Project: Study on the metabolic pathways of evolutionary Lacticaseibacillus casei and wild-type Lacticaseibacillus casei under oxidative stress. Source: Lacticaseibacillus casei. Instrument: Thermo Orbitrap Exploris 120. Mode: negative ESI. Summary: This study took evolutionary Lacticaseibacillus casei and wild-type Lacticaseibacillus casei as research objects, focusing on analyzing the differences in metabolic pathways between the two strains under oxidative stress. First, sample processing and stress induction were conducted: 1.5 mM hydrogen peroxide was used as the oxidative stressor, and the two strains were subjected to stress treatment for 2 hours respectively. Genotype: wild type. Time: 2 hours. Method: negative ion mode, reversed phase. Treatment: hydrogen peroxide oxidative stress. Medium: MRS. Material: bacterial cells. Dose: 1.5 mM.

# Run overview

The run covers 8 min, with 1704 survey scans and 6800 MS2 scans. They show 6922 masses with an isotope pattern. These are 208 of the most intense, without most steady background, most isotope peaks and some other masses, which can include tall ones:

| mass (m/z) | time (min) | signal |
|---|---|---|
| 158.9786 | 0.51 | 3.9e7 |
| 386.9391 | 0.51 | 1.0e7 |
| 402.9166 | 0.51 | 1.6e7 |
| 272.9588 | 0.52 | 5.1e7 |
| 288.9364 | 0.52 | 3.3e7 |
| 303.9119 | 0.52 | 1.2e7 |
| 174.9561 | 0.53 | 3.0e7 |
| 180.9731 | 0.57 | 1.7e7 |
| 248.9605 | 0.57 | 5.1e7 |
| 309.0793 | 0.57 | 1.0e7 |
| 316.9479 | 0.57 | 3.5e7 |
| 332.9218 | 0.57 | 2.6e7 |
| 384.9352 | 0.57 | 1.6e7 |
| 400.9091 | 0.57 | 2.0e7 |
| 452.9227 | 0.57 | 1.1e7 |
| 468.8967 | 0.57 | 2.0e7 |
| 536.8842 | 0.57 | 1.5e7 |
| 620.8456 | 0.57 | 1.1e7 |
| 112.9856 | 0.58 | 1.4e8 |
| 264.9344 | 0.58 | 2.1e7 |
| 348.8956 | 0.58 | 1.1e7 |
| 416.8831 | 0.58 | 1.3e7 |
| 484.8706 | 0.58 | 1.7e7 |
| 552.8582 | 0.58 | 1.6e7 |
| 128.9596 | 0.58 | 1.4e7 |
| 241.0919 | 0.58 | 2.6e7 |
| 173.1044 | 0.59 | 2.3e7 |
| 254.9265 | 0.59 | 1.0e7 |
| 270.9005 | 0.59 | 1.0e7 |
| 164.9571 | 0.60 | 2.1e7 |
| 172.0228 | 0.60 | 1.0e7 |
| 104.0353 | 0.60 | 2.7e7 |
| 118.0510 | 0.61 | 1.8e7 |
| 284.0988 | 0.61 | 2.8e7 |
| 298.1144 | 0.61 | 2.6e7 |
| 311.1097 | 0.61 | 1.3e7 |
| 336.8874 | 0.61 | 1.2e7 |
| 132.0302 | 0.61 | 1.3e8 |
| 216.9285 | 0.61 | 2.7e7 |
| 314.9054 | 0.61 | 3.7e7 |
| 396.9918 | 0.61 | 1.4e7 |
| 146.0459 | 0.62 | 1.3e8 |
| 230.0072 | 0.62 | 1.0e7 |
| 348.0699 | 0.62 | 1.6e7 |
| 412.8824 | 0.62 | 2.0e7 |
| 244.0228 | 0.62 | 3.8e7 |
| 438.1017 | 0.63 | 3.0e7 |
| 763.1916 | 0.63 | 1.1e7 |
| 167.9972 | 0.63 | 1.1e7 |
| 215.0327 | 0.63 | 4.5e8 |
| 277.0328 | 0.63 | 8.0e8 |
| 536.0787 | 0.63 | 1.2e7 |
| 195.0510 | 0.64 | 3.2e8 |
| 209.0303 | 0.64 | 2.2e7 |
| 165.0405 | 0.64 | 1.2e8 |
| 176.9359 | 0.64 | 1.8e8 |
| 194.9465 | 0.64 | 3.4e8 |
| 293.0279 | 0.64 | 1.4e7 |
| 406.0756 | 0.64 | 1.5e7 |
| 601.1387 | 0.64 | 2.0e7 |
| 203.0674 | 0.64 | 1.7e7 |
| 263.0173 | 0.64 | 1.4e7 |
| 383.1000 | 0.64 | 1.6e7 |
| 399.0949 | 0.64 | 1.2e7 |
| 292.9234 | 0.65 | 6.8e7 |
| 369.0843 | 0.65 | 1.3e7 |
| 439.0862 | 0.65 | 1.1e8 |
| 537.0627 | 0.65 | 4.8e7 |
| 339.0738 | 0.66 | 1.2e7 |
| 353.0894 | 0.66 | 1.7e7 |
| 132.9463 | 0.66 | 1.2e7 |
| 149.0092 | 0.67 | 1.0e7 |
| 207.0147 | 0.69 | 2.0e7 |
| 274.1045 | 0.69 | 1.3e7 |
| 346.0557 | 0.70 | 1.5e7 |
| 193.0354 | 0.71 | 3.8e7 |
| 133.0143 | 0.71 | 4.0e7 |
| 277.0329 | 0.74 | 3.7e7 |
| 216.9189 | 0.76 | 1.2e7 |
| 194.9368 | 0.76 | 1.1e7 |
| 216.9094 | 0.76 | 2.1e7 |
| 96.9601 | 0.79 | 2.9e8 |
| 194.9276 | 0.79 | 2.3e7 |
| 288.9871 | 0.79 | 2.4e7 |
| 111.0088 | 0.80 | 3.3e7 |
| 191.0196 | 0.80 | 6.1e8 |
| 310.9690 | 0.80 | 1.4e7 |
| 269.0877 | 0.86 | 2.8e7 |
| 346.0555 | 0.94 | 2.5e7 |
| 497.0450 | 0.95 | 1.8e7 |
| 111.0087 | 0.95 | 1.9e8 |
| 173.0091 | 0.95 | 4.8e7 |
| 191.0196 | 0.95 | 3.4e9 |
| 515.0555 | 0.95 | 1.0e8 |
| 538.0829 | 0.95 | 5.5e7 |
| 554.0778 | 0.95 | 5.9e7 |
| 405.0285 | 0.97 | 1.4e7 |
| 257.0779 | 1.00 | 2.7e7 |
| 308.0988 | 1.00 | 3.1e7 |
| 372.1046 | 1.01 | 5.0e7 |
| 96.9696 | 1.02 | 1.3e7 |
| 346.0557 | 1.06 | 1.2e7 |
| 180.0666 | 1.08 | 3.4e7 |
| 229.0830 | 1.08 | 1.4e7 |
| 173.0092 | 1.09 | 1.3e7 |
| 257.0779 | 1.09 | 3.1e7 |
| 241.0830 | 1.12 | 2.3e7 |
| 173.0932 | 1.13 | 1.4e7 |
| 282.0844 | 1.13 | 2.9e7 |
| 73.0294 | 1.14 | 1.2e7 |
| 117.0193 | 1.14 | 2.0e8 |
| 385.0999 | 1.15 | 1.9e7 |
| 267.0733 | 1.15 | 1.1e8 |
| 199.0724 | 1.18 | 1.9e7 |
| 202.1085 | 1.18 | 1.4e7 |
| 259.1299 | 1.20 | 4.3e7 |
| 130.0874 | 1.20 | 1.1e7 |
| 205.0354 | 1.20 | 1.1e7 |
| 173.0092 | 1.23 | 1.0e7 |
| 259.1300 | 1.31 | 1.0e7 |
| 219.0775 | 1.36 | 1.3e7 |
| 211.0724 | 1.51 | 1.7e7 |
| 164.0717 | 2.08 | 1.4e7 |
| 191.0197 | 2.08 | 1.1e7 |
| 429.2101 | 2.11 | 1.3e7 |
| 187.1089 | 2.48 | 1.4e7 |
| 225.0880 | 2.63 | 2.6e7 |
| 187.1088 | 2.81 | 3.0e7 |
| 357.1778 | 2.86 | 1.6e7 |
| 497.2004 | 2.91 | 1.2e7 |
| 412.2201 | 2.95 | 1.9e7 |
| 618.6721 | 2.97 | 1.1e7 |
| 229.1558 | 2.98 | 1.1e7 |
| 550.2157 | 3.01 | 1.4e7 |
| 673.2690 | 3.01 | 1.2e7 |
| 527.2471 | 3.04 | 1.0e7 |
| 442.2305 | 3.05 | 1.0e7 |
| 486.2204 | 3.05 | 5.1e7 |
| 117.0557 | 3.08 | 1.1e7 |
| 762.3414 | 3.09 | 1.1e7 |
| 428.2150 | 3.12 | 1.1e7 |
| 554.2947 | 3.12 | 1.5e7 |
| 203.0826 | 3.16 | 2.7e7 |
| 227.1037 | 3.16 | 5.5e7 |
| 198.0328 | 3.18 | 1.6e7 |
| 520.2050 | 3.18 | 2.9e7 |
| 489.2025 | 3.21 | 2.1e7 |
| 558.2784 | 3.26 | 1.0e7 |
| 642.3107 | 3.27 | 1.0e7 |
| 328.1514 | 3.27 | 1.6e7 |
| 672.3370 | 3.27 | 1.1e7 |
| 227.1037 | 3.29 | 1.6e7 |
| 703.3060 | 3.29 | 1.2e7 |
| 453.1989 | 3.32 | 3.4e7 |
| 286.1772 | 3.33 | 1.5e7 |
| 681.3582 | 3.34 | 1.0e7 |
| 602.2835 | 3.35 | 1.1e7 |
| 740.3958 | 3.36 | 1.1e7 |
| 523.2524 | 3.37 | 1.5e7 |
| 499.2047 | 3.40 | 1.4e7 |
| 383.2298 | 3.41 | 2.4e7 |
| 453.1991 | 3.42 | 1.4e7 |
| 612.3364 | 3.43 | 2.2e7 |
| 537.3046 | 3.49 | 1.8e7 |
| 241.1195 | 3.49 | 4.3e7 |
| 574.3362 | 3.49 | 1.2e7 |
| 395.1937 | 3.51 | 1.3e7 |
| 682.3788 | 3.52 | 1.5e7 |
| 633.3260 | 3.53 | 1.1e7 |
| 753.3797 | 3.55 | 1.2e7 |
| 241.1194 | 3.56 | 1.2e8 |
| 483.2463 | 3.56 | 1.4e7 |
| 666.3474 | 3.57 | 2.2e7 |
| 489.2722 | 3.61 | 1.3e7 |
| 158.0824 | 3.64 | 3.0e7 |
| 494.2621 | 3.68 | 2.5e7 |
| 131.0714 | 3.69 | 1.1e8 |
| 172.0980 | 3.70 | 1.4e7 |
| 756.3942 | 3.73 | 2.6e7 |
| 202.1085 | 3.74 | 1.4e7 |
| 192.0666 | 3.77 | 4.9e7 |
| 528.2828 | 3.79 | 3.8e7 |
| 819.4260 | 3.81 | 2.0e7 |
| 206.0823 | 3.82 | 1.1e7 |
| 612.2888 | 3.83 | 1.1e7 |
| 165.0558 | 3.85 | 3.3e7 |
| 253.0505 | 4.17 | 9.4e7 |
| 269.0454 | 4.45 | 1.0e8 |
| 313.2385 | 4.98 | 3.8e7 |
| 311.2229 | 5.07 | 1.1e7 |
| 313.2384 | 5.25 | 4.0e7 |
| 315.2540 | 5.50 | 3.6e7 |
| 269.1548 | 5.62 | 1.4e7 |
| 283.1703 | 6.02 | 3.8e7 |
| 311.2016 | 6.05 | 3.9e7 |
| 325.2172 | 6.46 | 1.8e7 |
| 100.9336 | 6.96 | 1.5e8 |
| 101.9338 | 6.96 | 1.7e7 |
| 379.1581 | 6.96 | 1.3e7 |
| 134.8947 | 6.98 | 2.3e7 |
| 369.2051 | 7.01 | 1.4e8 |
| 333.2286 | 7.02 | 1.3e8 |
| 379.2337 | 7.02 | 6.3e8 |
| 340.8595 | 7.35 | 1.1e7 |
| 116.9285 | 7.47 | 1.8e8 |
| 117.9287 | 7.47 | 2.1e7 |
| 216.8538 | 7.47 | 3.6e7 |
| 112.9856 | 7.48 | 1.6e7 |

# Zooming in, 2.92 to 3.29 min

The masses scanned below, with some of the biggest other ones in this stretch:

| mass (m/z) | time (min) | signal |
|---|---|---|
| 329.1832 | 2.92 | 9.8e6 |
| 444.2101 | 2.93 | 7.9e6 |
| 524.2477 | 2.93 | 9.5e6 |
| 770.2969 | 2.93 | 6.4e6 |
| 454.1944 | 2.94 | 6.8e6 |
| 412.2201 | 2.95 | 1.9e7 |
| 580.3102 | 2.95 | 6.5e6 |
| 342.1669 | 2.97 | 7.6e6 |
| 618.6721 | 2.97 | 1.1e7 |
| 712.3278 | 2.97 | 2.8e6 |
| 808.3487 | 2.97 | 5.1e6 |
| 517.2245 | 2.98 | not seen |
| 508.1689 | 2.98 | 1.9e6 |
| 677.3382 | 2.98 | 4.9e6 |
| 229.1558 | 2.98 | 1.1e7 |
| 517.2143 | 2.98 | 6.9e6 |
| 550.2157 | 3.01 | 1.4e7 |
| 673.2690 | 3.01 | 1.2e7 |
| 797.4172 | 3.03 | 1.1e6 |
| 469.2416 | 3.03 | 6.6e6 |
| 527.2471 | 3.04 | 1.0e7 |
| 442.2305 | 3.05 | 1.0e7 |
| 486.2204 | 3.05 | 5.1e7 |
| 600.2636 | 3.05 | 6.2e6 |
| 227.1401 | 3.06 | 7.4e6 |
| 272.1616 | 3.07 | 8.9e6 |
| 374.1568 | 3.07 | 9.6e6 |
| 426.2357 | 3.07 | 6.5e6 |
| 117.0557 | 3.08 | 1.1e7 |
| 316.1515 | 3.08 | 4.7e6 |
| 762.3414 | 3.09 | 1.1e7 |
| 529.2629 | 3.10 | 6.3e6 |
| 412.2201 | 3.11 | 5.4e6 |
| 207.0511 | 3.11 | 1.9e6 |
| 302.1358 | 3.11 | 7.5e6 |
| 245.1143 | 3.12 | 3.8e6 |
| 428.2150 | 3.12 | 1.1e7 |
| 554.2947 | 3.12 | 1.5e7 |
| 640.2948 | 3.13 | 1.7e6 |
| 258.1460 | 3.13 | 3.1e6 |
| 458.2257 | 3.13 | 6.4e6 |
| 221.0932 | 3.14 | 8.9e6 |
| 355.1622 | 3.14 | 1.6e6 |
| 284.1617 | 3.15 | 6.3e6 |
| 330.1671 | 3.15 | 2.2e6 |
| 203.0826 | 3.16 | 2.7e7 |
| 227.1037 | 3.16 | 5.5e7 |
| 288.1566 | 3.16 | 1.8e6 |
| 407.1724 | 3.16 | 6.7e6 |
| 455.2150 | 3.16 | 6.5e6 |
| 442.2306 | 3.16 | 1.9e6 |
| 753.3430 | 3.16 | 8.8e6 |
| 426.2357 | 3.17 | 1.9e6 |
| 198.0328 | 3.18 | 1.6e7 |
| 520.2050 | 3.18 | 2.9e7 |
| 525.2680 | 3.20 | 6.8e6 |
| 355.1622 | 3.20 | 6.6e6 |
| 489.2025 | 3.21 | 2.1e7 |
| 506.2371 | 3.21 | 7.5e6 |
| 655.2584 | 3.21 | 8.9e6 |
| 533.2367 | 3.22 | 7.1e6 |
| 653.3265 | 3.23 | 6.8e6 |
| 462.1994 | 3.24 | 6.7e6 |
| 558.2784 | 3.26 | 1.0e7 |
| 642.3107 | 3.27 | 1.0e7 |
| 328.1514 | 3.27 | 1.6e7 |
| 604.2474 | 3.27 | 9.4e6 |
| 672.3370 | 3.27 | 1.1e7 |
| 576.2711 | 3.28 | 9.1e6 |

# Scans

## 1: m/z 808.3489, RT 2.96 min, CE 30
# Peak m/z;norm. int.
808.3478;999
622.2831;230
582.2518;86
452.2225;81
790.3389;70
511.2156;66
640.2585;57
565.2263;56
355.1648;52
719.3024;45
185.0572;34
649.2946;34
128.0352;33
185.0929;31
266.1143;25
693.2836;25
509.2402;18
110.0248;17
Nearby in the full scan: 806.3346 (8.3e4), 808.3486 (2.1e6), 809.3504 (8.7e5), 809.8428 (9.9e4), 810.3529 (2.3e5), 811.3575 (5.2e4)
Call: Neutral losses: H2O to 790.3389. Fragments with one fitting formula: 128.0352 C5H6NO3-, 110.0248 C5H4NO2-.

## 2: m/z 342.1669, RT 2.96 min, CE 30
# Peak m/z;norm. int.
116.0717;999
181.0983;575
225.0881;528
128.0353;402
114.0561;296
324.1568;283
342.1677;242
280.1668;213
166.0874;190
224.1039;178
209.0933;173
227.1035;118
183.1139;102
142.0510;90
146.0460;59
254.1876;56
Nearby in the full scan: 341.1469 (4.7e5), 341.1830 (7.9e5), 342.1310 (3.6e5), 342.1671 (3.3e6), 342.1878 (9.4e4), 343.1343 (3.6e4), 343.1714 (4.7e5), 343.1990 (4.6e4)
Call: [M-H]- of C15H25N3O6; probably Pro-Glu-Val, CC(C)C(NC(=O)C(CCC(=O)O)NC(=O)C1CCCN1)C(=O)O or a near isomer. Estimated probability 0.74. Class: Carboxylic acids and derivatives.
Peaks: 114.0561 C5H8NO2- | 116.0717 C5H10NO2- | 128.0353 C5H6NO3- | 142.0510 C6H8NO3- | 146.0460 C5H8NO4- (loss of C10H16N2O2) | 166.0874 C9H12NO2- (loss of C6H12N2O4) | 181.0983 C9H13N2O2- (loss of C6H11NO4) | 183.1139 C9H15N2O2- (loss of C6H9NO4) | 209.0933 C10H13N2O3- (loss of C5H11NO3) | 224.1039 C10H14N3O3- (loss of C5H10O3) | 225.0881 C10H13N2O4- (loss of C5H11NO2) | 227.1035 C10H15N2O4- (loss of C5H9NO2) | 254.1876 C13H24N3O2- (loss of C2O4) | 280.1668 C14H22N3O3- (loss of CH2O3) | 324.1568 C15H22N3O5- (loss of H2O) | 342.1677 precursor

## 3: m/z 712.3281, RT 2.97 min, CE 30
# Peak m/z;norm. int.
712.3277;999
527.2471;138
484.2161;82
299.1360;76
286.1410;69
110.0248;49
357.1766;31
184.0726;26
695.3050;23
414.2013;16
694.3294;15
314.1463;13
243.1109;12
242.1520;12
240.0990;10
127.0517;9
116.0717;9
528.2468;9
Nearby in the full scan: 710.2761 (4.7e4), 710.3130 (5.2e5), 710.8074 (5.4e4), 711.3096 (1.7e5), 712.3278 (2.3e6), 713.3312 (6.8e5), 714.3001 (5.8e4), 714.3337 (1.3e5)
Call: C29H46N9O12-; most likely C29H47N9O12 as [M-H]-. No structure assigned. Estimated probability 0.76.
Peaks: 110.0248 C5H4NO2- | 116.0717 C5H10NO2- | 127.0517 C5H7N2O2- | 184.0726 C7H10N3O3- | 240.0990 C10H14N3O4- | 243.1109 C10H11N8- | 286.1410 C12H20N3O5- | 299.1360 C12H19N4O5- | 357.1766 C14H29O10- | 414.2013 C18H24N9O3- | 527.2471 C22H35N6O9- (loss of C7H11N3O3) | 528.2468 C26H34N5O7- (loss of C3H12N4O5) | 712.3277 precursor

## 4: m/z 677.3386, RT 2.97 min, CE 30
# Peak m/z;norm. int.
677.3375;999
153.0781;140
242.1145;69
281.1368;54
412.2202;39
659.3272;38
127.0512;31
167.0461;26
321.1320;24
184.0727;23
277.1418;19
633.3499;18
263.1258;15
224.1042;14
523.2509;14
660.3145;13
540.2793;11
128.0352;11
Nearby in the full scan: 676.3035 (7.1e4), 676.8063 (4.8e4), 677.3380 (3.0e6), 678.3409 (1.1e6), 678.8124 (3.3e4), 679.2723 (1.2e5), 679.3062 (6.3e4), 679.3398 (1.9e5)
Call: Tentatively CC(C)CC(NC(=O)CNC(=O)C(CCC(N)=O)NC(=O)C(N)Cc1cnc[nH]1)C(=O)N1CCCC1C(=O)NC(CCC(N)=O)C(=O)O or a related isomer (C29H46N10O9, [M-H]-). Estimated probability 0.51. Class: Polypeptides.
Chance of each structure for C29H46N10O9 [M-H]-: CC(C)CC(NC(=O)CNC(=O)C(CCC(N)=O)NC(=O)C(N)Cc1cnc[nH]1)C(=O)N1CCCC1C(=O)NC(CCC(N)=O)C(=O)O 32% | CCC(C)C(NC(=O)CNC(=O)C(CCC(N)=O)NC(=O)C(N)Cc1cnc[nH]1)C(=O)N1CCCC1C(=O)NC(CCC(N)=O)C(=O)O (in silico) 5% | none of these 63%
Peaks: 127.0512 C5H7N2O2- | 128.0352 C5H6NO3- | 153.0781 C6H9N4O- | 167.0461 C7H7N2O3- | 184.0727 C7H10N3O3- | 224.1042 C10H14N3O3- | 242.1145 C10H16N3O4- | 277.1418 C12H17N6O2- | 281.1368 C11H17N6O3- | 321.1320 C13H17N6O4- | 412.2202 C18H30N5O6- | 540.2793 C23H38N7O8- (loss of C6H7N3O) | 659.3272 C29H43N10O8- (loss of H2O) | 677.3375 precursor

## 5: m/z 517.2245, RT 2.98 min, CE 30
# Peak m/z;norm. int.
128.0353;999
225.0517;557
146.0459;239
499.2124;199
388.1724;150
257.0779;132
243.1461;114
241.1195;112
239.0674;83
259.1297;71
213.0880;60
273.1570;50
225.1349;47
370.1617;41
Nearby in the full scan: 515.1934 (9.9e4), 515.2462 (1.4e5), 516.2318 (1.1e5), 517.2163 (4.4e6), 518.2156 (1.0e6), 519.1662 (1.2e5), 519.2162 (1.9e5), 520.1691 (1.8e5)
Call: C20H33N6O10-; most likely C20H34N6O10 as [M-H]-. No structure assigned. A better scan would help confirm this. Estimated probability 0.84.
Peaks: 128.0353 C5H6NO3- | 146.0459 C5H8NO4- | 213.0880 C9H13N2O4- | 225.0517 C9H9N2O5- | 239.0674 C10H11N2O5- | 241.1195 C11H17N2O4- | 243.1461 C10H19N4O3- | 257.0779 C10H13N2O6- | 259.1297 C11H19N2O5- | 273.1570 C11H21N4O4- | 370.1617 C16H24N3O7- (loss of C4H9N3O3) | 388.1724 C16H26N3O8- (loss of C4H7N3O2)

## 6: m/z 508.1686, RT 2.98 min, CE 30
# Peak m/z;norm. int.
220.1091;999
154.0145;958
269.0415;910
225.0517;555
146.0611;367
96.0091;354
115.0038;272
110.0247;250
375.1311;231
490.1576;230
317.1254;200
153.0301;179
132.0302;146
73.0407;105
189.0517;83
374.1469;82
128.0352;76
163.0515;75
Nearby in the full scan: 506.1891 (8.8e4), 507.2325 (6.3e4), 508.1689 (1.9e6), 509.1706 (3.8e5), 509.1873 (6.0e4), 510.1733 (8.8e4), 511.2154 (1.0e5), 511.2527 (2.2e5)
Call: [M-H]- of C21H27N5O10; probably NCC(=O)NC(Cc1ccccc1)C(=O)NC(CC(=O)O)C(=O)NCC(=O)NC(CC(=O)O)C(=O)O or a near isomer. Estimated probability 0.71. Class: Polypeptides.
Peaks: 73.0407 C2H5N2O- | 96.0091 C4H2NO2- | 110.0247 C5H4NO2- | 115.0038 C4H3O4- | 128.0352 C5H6NO3- | 132.0302 C4H6NO4- | 146.0611 C9H8NO- | 153.0301 C6H5N2O3- | 154.0145 C6H4NO4- | 163.0515 C8H7N2O2- | 189.0517 C6H9N2O5- | 220.1091 C11H14N3O2- | 225.0517 C9H9N2O5- | 269.0415 C10H9N2O7- | 317.1254 C15H17N4O4- (loss of C6H9NO6) | 374.1469 C17H20N5O5- (loss of C4H6O5) | 375.1311 C17H19N4O6- (loss of C4H7NO4) | 490.1576 C21H24N5O9- (loss of H2O)

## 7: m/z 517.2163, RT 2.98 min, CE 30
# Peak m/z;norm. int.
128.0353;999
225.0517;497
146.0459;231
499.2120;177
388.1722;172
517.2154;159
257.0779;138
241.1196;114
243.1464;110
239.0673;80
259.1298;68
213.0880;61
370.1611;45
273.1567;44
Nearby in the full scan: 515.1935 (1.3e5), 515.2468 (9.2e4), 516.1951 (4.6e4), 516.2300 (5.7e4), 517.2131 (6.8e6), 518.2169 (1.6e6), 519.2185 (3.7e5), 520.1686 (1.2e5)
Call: Best ion formula, uncertain: C21H33N4O11-. Estimated probability 0.61.
Peaks: 128.0353 C5H6NO3- | 146.0459 C5H8NO4- | 213.0880 C9H13N2O4- | 225.0517 C9H9N2O5- | 239.0673 C10H11N2O5- | 241.1196 C11H17N2O4- | 243.1464 C10H19N4O3- | 257.0779 C10H13N2O6- | 259.1298 C11H19N2O5- | 273.1567 C11H21N4O4- | 370.1611 C16H24N3O7- (loss of C5H9NO4) | 388.1722 C16H26N3O8- (loss of C5H7NO3) | 517.2154 precursor

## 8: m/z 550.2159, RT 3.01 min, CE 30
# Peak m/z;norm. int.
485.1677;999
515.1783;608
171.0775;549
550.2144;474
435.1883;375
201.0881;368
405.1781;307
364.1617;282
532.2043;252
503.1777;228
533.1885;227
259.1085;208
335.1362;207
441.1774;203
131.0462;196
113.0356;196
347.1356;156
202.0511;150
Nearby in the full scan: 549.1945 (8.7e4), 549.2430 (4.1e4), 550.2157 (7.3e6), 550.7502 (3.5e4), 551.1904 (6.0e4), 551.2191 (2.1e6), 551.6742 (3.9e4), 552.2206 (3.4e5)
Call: Tentatively CC(NC(=O)C(N)CC(=O)O)C(=O)NC(Cc1ccc(O)cc1)C(=O)N1CCCC1C(=O)NC(CO)C(=O)O or a related isomer (C24H33N5O10, [M-H]-). Estimated probability 0.52. Class: Polypeptides.
Chance of each structure for C24H33N5O10 [M-H]-: CC(NC(=O)C(N)CC(=O)O)C(=O)NC(Cc1ccc(O)cc1)C(=O)N1CCCC1C(=O)NC(CO)C(=O)O 36% | none of these 64%
Peaks: 113.0356 C4H5N2O2- | 131.0462 C4H7N2O3- | 171.0775 C7H11N2O3- | 201.0881 C8H13N2O4- | 202.0511 C11H8NO3- | 259.1085 C14H15N2O3- | 335.1362 C15H19N4O5- | 347.1356 C16H19N4O5- | 405.1781 C19H25N4O6- (loss of C5H7NO4) | 435.1883 C20H27N4O7- (loss of C4H5NO3) | 485.1677 C23H25N4O8- | 503.1777 C23H27N4O9- (loss of CH5NO) | 515.1783 C24H27N4O9- (loss of H2O + NH3) | 532.2043 C24H30N5O9- (loss of H2O) | 533.1885 C24H29N4O10- (loss of NH3) | 550.2144 precursor

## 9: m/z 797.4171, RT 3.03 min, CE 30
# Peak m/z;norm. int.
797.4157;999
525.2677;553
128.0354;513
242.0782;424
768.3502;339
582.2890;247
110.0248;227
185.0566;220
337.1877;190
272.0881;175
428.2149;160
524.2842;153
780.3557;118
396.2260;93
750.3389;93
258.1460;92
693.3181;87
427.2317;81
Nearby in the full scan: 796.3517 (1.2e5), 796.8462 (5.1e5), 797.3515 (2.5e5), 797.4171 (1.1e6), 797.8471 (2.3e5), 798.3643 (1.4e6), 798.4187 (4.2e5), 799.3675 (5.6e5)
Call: Fragments with one fitting formula: 128.0354 C5H6NO3-, 110.0248 C5H4NO2-.

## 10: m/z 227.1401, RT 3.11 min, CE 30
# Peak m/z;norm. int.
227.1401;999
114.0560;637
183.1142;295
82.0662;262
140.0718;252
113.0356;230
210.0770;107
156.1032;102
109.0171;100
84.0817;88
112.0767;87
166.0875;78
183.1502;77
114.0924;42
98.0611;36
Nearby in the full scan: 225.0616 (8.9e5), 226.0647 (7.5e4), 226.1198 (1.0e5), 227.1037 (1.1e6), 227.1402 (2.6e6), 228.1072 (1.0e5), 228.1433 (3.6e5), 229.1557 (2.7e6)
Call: Ion formula C11H19N2O3-; adduct and structure open. Estimated probability 1.00. Class: Carboxylic acids and derivatives. May be an in-source fragment.
Peaks: 82.0662 C5H8N- (loss of C6H11NO3) | 84.0817 C5H10N- (loss of C6H9NO3) | 98.0611 C5H8NO- (loss of C6H11NO2) | 109.0171 C5H3NO2-• | 112.0767 C6H10NO- (loss of C5H9NO2) | 113.0356 C4H5N2O2- (loss of C7H14O) | 114.0560 C5H8NO2- (loss of C6H11NO) | 114.0924 C6H12NO- (loss of C5H7NO2) | 140.0718 C7H10NO2- (loss of C4H9NO) | 156.1032 C8H14NO2- (loss of C3H5NO) | 166.0875 C9H12NO2- (loss of C2H7NO) | 183.1142 C9H15N2O2- (loss of C2H4O) | 183.1502 C10H19N2O- (loss of CO2) | 227.1401 precursor

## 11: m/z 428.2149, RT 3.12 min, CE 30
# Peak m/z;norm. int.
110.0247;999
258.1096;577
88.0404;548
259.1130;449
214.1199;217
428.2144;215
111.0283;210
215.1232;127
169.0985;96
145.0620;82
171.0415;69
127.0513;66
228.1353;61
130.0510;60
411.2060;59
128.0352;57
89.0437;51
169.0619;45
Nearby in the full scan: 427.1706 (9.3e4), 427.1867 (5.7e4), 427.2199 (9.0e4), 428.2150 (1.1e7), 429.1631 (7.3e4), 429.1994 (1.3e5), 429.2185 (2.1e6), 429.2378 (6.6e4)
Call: C18H30N5O7-; most likely C18H31N5O7 as [M-H]-. No structure assigned. Estimated probability 0.97. Class: Carboxylic acids and derivatives.
Peaks: 88.0404 C3H6NO2- | 110.0247 C5H4NO2- | 127.0513 C5H7N2O2- | 128.0352 C5H6NO3- | 130.0510 C5H8NO3- | 145.0620 C5H9N2O3- | 169.0619 C7H9N2O3- | 169.0985 C8H13N2O2- | 171.0415 C6H7N2O4- | 214.1199 C9H16N3O3- | 228.1353 C10H18N3O3- | 258.1096 C10H16N3O5- (loss of C8H14N2O2) | 428.2144 precursor

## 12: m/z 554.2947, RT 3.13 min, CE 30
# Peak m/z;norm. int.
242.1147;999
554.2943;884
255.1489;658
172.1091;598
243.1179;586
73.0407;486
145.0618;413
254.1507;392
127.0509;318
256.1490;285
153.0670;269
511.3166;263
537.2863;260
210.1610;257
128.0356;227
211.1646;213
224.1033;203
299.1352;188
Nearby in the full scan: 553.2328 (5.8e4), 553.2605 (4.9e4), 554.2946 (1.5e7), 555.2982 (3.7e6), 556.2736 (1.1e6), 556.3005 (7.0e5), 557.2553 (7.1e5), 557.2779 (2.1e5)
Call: C24H40N7O8-; most likely C24H41N7O8 as [M-H]-. No structure assigned. Estimated probability 0.93.
Chance of each structure for C24H41N7O8 [M-H]-: CC(C)C(NC(=O)CN)C(=O)NC(C(=O)NCC(=O)N1CCCC1C(=O)NC(CCC(N)=O)C(=O)O)C(C)C (in silico) 14% | none of these 86%
Peaks: 73.0407 C2H5N2O- | 127.0509 C5H7N2O2- | 128.0356 C5H6NO3- | 145.0618 C5H9N2O3- | 153.0670 C7H9N2O2- | 172.1091 C7H14N3O2- | 210.1610 C11H20N3O- | 224.1033 C10H14N3O3- | 242.1147 C10H16N3O4- | 243.1179 C19H15- | 254.1507 C12H20N3O3- | 255.1489 C14H17N5-• | 299.1352 C12H19N4O5- | 554.2943 precursor

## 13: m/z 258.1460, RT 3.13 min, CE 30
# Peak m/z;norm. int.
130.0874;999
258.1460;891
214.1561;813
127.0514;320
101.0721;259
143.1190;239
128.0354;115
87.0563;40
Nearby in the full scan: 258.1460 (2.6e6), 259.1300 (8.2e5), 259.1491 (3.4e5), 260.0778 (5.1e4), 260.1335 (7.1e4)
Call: Ion formula C11H20N3O4-; adduct and structure open. Estimated probability 1.00. Class: Carboxylic acids and derivatives.
Peaks: 87.0563 C3H7N2O- (loss of C8H13NO3) | 101.0721 C4H9N2O- (loss of C7H11NO3) | 127.0514 C5H7N2O2- (loss of C6H13NO2) | 128.0354 C5H6NO3- (loss of C6H14N2O) | 130.0874 C6H12NO2- (loss of C5H8N2O2) | 143.1190 C7H15N2O- (loss of C4H5NO3) | 214.1561 C10H20N3O2- (loss of CO2) | 258.1460 precursor

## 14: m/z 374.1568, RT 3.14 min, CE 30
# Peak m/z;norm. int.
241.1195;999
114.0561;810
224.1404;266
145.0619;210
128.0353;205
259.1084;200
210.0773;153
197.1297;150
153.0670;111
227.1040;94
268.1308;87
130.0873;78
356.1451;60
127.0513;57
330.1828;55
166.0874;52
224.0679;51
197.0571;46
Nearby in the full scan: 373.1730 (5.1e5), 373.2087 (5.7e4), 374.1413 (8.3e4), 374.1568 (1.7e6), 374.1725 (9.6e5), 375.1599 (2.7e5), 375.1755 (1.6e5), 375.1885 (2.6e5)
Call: C15H24N3O8-; most likely C15H25N3O8 as [M-H]-. No structure assigned. Estimated probability 0.98.
Peaks: 114.0561 C5H8NO2- | 127.0513 C5H7N2O2- | 128.0353 C5H6NO3- | 130.0873 C6H12NO2- | 145.0619 C5H9N2O3- | 153.0670 C7H9N2O2- | 166.0874 C9H12NO2- | 197.0571 C8H9N2O4- (loss of C7H15NO4) | 197.1297 C10H17N2O2- (loss of C5H7NO6) | 210.0773 C10H12NO4- (loss of C5H12N2O4) | 224.0679 C9H10N3O4- (loss of C6H14O4) | 224.1404 C11H18N3O2- (loss of C4H6O6) | 227.1040 C10H15N2O4- (loss of C5H9NO4) | 241.1195 C11H17N2O4- (loss of C4H7NO4) | 259.1084 C14H15N2O3- | 268.1308 C12H18N3O4- (loss of C3H6O4)

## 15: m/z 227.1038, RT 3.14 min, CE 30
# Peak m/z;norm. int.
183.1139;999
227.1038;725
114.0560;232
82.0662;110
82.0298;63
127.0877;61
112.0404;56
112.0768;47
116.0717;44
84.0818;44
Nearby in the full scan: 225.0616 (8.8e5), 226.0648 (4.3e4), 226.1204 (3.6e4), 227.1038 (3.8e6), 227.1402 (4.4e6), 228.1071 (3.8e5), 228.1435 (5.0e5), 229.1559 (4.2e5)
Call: Ion formula C10H15N2O4-; adduct and structure open. May be an in-source fragment. Estimated probability 1.00.
Peaks: 82.0298 C4H4NO- (loss of C6H11NO3) | 82.0662 C5H8N- (loss of C5H7NO4) | 84.0818 C5H10N- (loss of C5H5NO4) | 112.0404 C5H6NO2- (loss of C5H9NO2) | 112.0768 C6H10NO- (loss of C4H5NO3) | 114.0560 C5H8NO2- (loss of C5H7NO2) | 116.0717 C5H10NO2- (loss of C5H5NO2) | 127.0877 C6H11N2O- (loss of C4H4O3) | 183.1139 C9H15N2O2- (loss of CO2) | 227.1038 precursor

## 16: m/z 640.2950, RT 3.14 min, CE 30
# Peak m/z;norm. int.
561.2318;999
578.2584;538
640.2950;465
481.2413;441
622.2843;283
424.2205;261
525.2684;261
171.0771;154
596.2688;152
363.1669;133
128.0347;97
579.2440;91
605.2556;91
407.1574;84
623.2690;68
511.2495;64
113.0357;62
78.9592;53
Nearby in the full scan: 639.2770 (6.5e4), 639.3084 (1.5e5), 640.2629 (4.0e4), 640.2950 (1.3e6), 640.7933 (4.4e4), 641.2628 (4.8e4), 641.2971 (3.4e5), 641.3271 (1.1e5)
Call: C27H42N7O11-; most likely C27H43N7O11 as [M-H]-. No structure assigned. Estimated probability 0.93.
Peaks: 113.0357 C4H5N2O2- | 128.0347 C5H6NO3- | 171.0771 C7H11N2O3- | 407.1574 C18H23N4O7- | 424.2205 C19H30N5O6- | 525.2684 C23H37N6O8- (loss of C4H5NO3) | 561.2318 C25H33N6O9- | 578.2584 C25H36N7O9- (loss of C2H6O2) | 596.2688 C25H38N7O10- (loss of C2H4O) | 622.2843 C27H40N7O10- (loss of H2O) | 623.2690 C27H39N6O11- (loss of NH3) | 640.2950 precursor

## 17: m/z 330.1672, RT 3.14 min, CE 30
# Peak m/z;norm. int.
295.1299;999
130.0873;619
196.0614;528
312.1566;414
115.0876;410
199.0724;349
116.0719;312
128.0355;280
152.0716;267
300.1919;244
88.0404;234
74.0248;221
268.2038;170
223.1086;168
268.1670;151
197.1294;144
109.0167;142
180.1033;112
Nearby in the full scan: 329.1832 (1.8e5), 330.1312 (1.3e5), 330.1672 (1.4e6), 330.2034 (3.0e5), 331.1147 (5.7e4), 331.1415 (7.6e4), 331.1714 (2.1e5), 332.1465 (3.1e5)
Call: Ion formula C14H24N3O6-; adduct and structure open. Estimated probability 0.99.
Peaks: 74.0248 C2H4NO2- | 88.0404 C3H6NO2- | 109.0167 C5H3NO2-• | 115.0876 C5H11N2O- | 116.0719 C5H10NO2- | 128.0355 C5H6NO3- | 130.0873 C6H12NO2- | 152.0716 C8H10NO2- (loss of C6H14N2O4) | 180.1033 C10H14NO2- (loss of C4H10N2O4) | 196.0614 C9H10NO4- (loss of C5H14N2O2) | 197.1294 C10H17N2O2- (loss of C4H7NO4) | 199.0724 C8H11N2O4- (loss of C6H13NO2) | 223.1086 C11H15N2O3- (loss of C3H9NO3) | 268.1670 C13H22N3O3- (loss of CH2O3) | 295.1299 C14H19N2O5- (loss of H2O + NH3) | 312.1566 C14H22N3O5- (loss of H2O)

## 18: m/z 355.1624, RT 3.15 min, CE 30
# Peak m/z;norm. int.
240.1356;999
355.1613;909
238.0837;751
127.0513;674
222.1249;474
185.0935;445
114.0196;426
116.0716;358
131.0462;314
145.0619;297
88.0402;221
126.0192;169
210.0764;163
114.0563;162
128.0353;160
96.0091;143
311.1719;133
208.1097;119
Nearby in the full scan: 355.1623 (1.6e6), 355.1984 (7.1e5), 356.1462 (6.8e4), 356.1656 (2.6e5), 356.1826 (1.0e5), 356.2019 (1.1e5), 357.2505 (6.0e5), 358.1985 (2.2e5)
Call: Ion formula C15H23N4O6-; adduct and structure open. Estimated probability 0.97.
Peaks: 88.0402 C3H6NO2- | 96.0091 C4H2NO2- | 114.0196 C4H4NO3- | 114.0563 C5H8NO2- | 116.0716 C5H10NO2- | 126.0192 C5H4NO3- | 127.0513 C5H7N2O2- | 128.0353 C5H6NO3- | 131.0462 C4H7N2O3- | 145.0619 C5H9N2O3- | 185.0935 C8H13N2O3- (loss of C7H10N2O3) | 208.1097 C10H14N3O2- (loss of C5H9NO4) | 210.0764 C10H12NO4- (loss of C5H11N3O2) | 222.1249 C11H16N3O2- (loss of C4H7NO4) | 238.0837 C10H12N3O4- (loss of C5H11NO2) | 240.1356 C11H18N3O3- (loss of C4H5NO3) | 311.1719 C14H23N4O4- (loss of CO2) | 355.1613 precursor

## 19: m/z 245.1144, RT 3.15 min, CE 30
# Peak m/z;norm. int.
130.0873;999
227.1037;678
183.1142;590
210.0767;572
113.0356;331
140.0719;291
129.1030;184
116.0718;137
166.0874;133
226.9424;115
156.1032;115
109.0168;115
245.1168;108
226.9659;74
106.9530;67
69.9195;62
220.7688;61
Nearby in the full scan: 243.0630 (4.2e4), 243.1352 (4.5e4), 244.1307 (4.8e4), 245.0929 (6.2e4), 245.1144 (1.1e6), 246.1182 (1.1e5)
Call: C10H17N2O5-; most likely C10H18N2O5 as [M-H]-. No structure assigned. Estimated probability 0.98. Class: Carboxylic acids and derivatives.
Chance of each structure for C10H18N2O5 [M-H]-: aspartylleucine, CC(C)CC(NC(=O)C(N)CC(=O)O)C(=O)O 16% | Asp-Ile, CCC(C)C(NC(=O)C(N)CC(=O)O)C(=O)O 14% | none of these 70%
Peaks: 109.0168 C5H3NO2-• | 113.0356 C4H5N2O2- (loss of C6H12O3) | 116.0718 C5H10NO2- (loss of C5H7NO3) | 129.1030 C6H13N2O- (loss of C4H4O4) | 130.0873 C6H12NO2- (loss of C4H5NO3) | 140.0719 C7H10NO2- (loss of C3H7NO3) | 156.1032 C8H14NO2- (loss of C2H3NO3) | 166.0874 C9H12NO2- (loss of CH5NO3) | 183.1142 C9H15N2O2- (loss of CH2O3) | 210.0767 C10H12NO4- (loss of H2O + NH3) | 227.1037 C10H15N2O4- (loss of H2O) | 245.1168 precursor

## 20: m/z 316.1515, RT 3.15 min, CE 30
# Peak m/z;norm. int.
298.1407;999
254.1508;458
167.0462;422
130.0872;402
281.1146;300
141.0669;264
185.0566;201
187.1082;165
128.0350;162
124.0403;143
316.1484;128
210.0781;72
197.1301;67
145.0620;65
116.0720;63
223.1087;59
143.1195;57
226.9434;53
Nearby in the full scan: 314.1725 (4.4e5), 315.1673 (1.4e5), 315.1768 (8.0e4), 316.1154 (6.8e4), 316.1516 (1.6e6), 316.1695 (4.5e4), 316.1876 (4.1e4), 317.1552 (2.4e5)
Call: Ion formula C13H22N3O6-; adduct and structure open. Estimated probability 1.00.
Peaks: 116.0720 C5H10NO2- | 124.0403 C6H6NO2- (loss of C7H16N2O4) | 128.0350 C5H6NO3- (loss of C8H16N2O3) | 130.0872 C6H12NO2- (loss of C7H10N2O4) | 141.0669 C6H9N2O2- (loss of C7H13NO4) | 143.1195 C7H15N2O- (loss of C6H7NO5) | 145.0620 C5H9N2O3- (loss of C8H13NO3) | 167.0462 C7H7N2O3- (loss of C6H15NO3) | 185.0566 C7H9N2O4- (loss of C6H13NO2) | 187.1082 C8H15N2O3- (loss of C5H7NO3) | 197.1301 C10H17N2O2- (loss of C3H5NO4) | 210.0781 C10H12NO4- (loss of C3H10N2O2) | 223.1087 C11H15N2O3- (loss of C2H7NO3) | 254.1508 C12H20N3O3- (loss of CH2O3) | 281.1146 C13H17N2O5- (loss of H2O + NH3) | 298.1407 C13H20N3O5- (loss of H2O) | 316.1484 precursor

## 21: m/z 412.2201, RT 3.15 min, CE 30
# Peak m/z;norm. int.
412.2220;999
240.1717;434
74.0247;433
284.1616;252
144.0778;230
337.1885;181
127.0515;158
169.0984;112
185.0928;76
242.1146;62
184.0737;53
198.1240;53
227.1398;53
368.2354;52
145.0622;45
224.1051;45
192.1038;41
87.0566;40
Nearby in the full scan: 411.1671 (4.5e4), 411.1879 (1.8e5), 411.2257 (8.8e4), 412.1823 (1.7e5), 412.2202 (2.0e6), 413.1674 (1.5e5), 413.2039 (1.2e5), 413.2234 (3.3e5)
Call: C18H30N5O6-; most likely C18H31N5O6 as [M-H]-. No structure assigned. Estimated probability 0.99. Class: Polypeptides.
Peaks: 74.0247 C2H4NO2- | 87.0566 C3H7N2O- | 127.0515 C5H7N2O2- | 144.0778 C5H10N3O2- | 145.0622 C5H9N2O3- | 169.0984 C8H13N2O2- | 185.0928 C8H13N2O3- | 192.1038 C11H14NO2- | 198.1240 C9H16N3O2- | 224.1051 C12H16O4-• | 227.1398 C11H19N2O3- (loss of C7H11N3O3) | 240.1717 C12H22N3O2- (loss of C6H8N2O4) | 242.1146 C10H16N3O4- (loss of C8H14N2O2) | 284.1616 C13H22N3O4- (loss of C5H8N2O2) | 337.1885 C16H25N4O4- (loss of C2H5NO2) | 412.2220 precursor

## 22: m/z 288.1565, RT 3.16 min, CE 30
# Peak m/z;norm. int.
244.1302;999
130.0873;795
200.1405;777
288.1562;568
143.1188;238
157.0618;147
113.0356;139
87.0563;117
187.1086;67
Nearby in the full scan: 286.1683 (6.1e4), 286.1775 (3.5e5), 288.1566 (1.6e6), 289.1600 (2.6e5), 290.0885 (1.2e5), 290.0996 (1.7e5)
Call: C12H22N3O5-; most likely C12H23N3O5 as [M-H]-. No structure assigned. Estimated probability 1.00.
Chance of each structure for C12H23N3O5 [M-H]-: Thr-Gly-Ile, CCC(C)C(NC(=O)CNC(=O)C(N)C(C)O)C(=O)O 7% | Thr-Gly-Leu, CC(C)CC(NC(=O)CNC(=O)C(N)C(C)O)C(=O)O 5% | Gly-Thr-Leu, CC(C)CC(NC(=O)C(NC(=O)CN)C(C)O)C(=O)O 3% | none of these 85%
Peaks: 87.0563 C3H7N2O- | 113.0356 C4H5N2O2- (loss of C8H17NO3) | 130.0873 C6H12NO2- (loss of C6H10N2O3) | 143.1188 C7H15N2O- (loss of C5H7NO4) | 157.0618 C6H9N2O3- (loss of C6H13NO2) | 187.1086 C8H15N2O3- (loss of C4H7NO2) | 200.1405 C9H18N3O2- (loss of C3H4O3) | 244.1302 C10H18N3O4- (loss of C2H4O) | 288.1562 precursor

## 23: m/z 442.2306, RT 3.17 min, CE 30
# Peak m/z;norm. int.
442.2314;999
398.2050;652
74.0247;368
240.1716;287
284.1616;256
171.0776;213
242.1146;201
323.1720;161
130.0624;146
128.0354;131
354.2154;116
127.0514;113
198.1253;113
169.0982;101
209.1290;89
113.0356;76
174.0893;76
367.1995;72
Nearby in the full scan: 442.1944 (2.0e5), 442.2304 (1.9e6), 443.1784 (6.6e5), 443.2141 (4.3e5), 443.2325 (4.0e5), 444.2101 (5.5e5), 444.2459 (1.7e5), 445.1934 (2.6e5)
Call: C19H32N5O7-; most likely C19H33N5O7 as [M-H]-. No structure assigned. Estimated probability 0.99.
Peaks: 74.0247 C2H4NO2- | 113.0356 C4H5N2O2- | 127.0514 C5H7N2O2- | 128.0354 C5H6NO3- | 130.0624 C4H8N3O2- | 169.0982 C8H13N2O2- | 171.0776 C7H11N2O3- | 174.0893 C6H12N3O3- | 198.1253 C9H16N3O2- | 209.1290 C11H17N2O2- | 240.1716 C12H22N3O2- | 242.1146 C10H16N3O4- | 284.1616 C13H22N3O4- (loss of C6H10N2O3) | 323.1720 C15H23N4O4- (loss of C4H9NO3) | 354.2154 C16H28N5O4- (loss of C3H4O3) | 367.1995 C17H27N4O5- (loss of C2H5NO2) | 398.2050 C17H28N5O6- (loss of C2H4O) | 442.2314 precursor

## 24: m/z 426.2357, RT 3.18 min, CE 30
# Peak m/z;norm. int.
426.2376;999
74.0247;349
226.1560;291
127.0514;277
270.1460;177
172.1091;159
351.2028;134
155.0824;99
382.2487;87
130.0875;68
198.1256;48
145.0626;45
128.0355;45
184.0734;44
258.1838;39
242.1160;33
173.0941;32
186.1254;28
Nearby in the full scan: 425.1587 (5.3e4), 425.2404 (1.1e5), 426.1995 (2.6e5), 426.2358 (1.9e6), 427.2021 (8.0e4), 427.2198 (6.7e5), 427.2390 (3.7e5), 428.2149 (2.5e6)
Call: C19H32N5O6-; most likely C19H33N5O6 as [M-H]-. No structure assigned. Estimated probability 0.94. Class: Polypeptides.
Chance of each structure for C19H33N5O6 [M-H]-: CC(C)C(N)C(=O)NCC(=O)N1CCCC1C(=O)NC(C(=O)NCC(=O)O)C(C)C (in silico) 10% | CC(C)C(N)C(=O)N1CCCC1C(=O)NCC(=O)NC(C(=O)NCC(=O)O)C(C)C 4% | none of these 86%
Peaks: 74.0247 C2H4NO2- | 127.0514 C5H7N2O2- | 128.0355 C5H6NO3- | 130.0875 C6H12NO2- | 145.0626 C5H9N2O3- | 155.0824 C7H11N2O2- | 172.1091 C7H14N3O2- | 173.0941 C7H13N2O3- | 184.0734 C7H10N3O3- | 186.1254 C8H16N3O2- | 198.1256 C9H16N3O2- | 226.1560 C11H20N3O2- | 270.1460 C12H20N3O4- (loss of C7H12N2O2) | 351.2028 C17H27N4O4- (loss of C2H5NO2) | 426.2376 precursor

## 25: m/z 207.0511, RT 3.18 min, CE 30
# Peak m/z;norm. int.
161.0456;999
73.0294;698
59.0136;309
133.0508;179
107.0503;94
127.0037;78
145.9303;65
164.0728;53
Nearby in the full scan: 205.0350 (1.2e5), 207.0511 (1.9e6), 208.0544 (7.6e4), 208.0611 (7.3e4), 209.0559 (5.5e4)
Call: Ion formula C7H11O7-; adduct and structure open. Estimated probability 1.00.
Peaks: 59.0136 C2H3O2- (loss of C5H8O5) | 73.0294 C3H5O2- (loss of C4H6O5) | 127.0037 C5H3O4- | 133.0508 C5H9O4- (loss of C2H2O3) | 161.0456 C6H9O5- (loss of CH2O2)

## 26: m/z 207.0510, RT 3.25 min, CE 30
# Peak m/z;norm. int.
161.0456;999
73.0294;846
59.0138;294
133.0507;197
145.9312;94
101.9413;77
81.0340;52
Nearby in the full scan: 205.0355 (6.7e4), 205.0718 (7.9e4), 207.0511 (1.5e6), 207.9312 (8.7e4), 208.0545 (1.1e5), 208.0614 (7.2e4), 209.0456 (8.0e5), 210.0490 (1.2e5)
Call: Ion formula C7H11O7-; adduct and structure open. Estimated probability 1.00.
Peaks: 59.0138 C2H3O2- (loss of C5H8O5) | 73.0294 C3H5O2- (loss of C4H6O5) | 81.0340 C5H5O- (loss of C2H6O6) | 133.0507 C5H9O4- (loss of C2H2O3) | 161.0456 C6H9O5- (loss of CH2O2)

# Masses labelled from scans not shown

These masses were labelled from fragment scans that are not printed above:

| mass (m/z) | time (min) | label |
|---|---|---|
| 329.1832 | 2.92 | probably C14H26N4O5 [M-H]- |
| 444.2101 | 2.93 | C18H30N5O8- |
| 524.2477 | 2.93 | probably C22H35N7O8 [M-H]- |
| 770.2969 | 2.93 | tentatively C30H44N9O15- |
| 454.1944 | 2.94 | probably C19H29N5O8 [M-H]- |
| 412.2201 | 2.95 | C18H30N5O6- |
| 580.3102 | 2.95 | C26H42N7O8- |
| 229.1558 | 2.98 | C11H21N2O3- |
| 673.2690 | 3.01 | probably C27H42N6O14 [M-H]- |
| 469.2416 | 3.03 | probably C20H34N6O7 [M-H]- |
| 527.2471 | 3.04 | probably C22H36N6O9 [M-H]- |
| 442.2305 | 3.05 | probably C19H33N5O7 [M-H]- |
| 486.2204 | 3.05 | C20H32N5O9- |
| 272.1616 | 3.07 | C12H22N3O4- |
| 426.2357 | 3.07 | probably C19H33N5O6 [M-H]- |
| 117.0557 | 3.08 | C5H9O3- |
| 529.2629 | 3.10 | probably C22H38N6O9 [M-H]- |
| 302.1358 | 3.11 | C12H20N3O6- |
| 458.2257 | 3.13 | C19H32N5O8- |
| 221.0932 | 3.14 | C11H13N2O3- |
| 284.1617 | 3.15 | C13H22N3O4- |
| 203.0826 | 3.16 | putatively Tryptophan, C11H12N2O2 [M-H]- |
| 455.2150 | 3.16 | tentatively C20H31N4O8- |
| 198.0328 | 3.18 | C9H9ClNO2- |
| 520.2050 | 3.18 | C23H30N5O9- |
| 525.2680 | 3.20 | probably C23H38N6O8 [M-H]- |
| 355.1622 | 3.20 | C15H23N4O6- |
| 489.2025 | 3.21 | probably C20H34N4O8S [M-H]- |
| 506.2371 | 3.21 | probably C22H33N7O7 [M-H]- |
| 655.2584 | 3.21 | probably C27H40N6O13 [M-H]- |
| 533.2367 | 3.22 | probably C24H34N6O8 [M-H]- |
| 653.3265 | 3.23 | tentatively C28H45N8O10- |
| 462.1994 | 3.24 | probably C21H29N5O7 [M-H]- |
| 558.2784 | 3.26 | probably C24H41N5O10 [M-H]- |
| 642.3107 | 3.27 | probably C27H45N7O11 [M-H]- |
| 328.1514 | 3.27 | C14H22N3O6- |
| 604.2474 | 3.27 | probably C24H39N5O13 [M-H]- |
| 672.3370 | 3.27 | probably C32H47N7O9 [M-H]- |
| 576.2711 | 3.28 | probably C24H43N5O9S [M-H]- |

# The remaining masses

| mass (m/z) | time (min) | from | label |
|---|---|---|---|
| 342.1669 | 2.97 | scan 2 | likely Pro-Glu-Val or an isomer, C15H25N3O6 [M-H]- |
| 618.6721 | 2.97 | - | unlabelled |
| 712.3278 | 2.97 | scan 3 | probably C29H47N9O12 [M-H]- |
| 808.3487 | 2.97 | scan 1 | unlabelled |
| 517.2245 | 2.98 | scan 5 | probably C20H34N6O10 [M-H]- (not in the survey scan, so doubtful) |
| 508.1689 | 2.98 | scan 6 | likely NCC(=O)NC(Cc1ccccc1)C(=O)NC(CC(=O)O)C(=O)NCC(=O)NC(CC(=O)O)C(=O)O or an isomer, C21H27N5O10 [M-H]- |
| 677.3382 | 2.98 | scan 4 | tentatively CC(C)CC(NC(=O)CNC(=O)C(CCC(N)=O)NC(=O)C(N)Cc1cnc[nH]1)C(=O)N1CCCC1C(=O)NC(CCC(N)=O)C(=O)O or an isomer, C29H46N10O9 [M-H]- |
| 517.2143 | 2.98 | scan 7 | tentatively C21H33N4O11- |
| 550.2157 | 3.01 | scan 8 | tentatively CC(NC(=O)C(N)CC(=O)O)C(=O)NC(Cc1ccc(O)cc1)C(=O)N1CCCC1C(=O)NC(CO)C(=O)O or an isomer, C24H33N5O10 [M-H]- |
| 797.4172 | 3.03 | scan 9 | unlabelled |
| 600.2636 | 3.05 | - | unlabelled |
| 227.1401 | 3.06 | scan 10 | C11H19N2O3- |
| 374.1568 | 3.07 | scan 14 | probably C15H25N3O8 [M-H]- |
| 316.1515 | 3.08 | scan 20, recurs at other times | C13H22N3O6- (perhaps background, or a peak's tail) |
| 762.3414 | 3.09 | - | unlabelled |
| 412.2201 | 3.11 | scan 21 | probably C18H31N5O6 [M-H]- |
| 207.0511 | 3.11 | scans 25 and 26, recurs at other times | C7H11O7- (perhaps background, or a peak's tail) |
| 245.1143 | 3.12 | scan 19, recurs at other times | probably C10H18N2O5 [M-H]- (perhaps background, or a peak's tail) |
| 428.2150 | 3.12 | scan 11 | probably C18H31N5O7 [M-H]- |
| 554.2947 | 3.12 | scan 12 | probably C24H41N7O8 [M-H]- |
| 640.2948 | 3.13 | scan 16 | probably C27H43N7O11 [M-H]- |
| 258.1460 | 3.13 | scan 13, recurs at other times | C11H20N3O4- (perhaps background, or a peak's tail) |
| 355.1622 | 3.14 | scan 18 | C15H23N4O6- |
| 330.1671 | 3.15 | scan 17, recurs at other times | C14H24N3O6- (perhaps background, or a peak's tail) |
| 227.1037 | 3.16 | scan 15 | C10H15N2O4- |
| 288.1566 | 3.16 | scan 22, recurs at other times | probably C12H23N3O5 [M-H]- (perhaps background, or a peak's tail) |
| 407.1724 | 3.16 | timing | probably [2M-H]- of the molecule that gives 203.0826 (putatively Tryptophan) |
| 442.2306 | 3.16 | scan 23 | probably C19H33N5O7 [M-H]- |
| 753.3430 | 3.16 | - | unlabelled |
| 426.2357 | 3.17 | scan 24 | probably C19H33N5O6 [M-H]- |

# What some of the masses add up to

- At 3.16 min, 2 masses probably come from one molecule, putatively Tryptophan (C11H12N2O2): 203.0826 [M-H]- and 407.1724 [2M-H]-.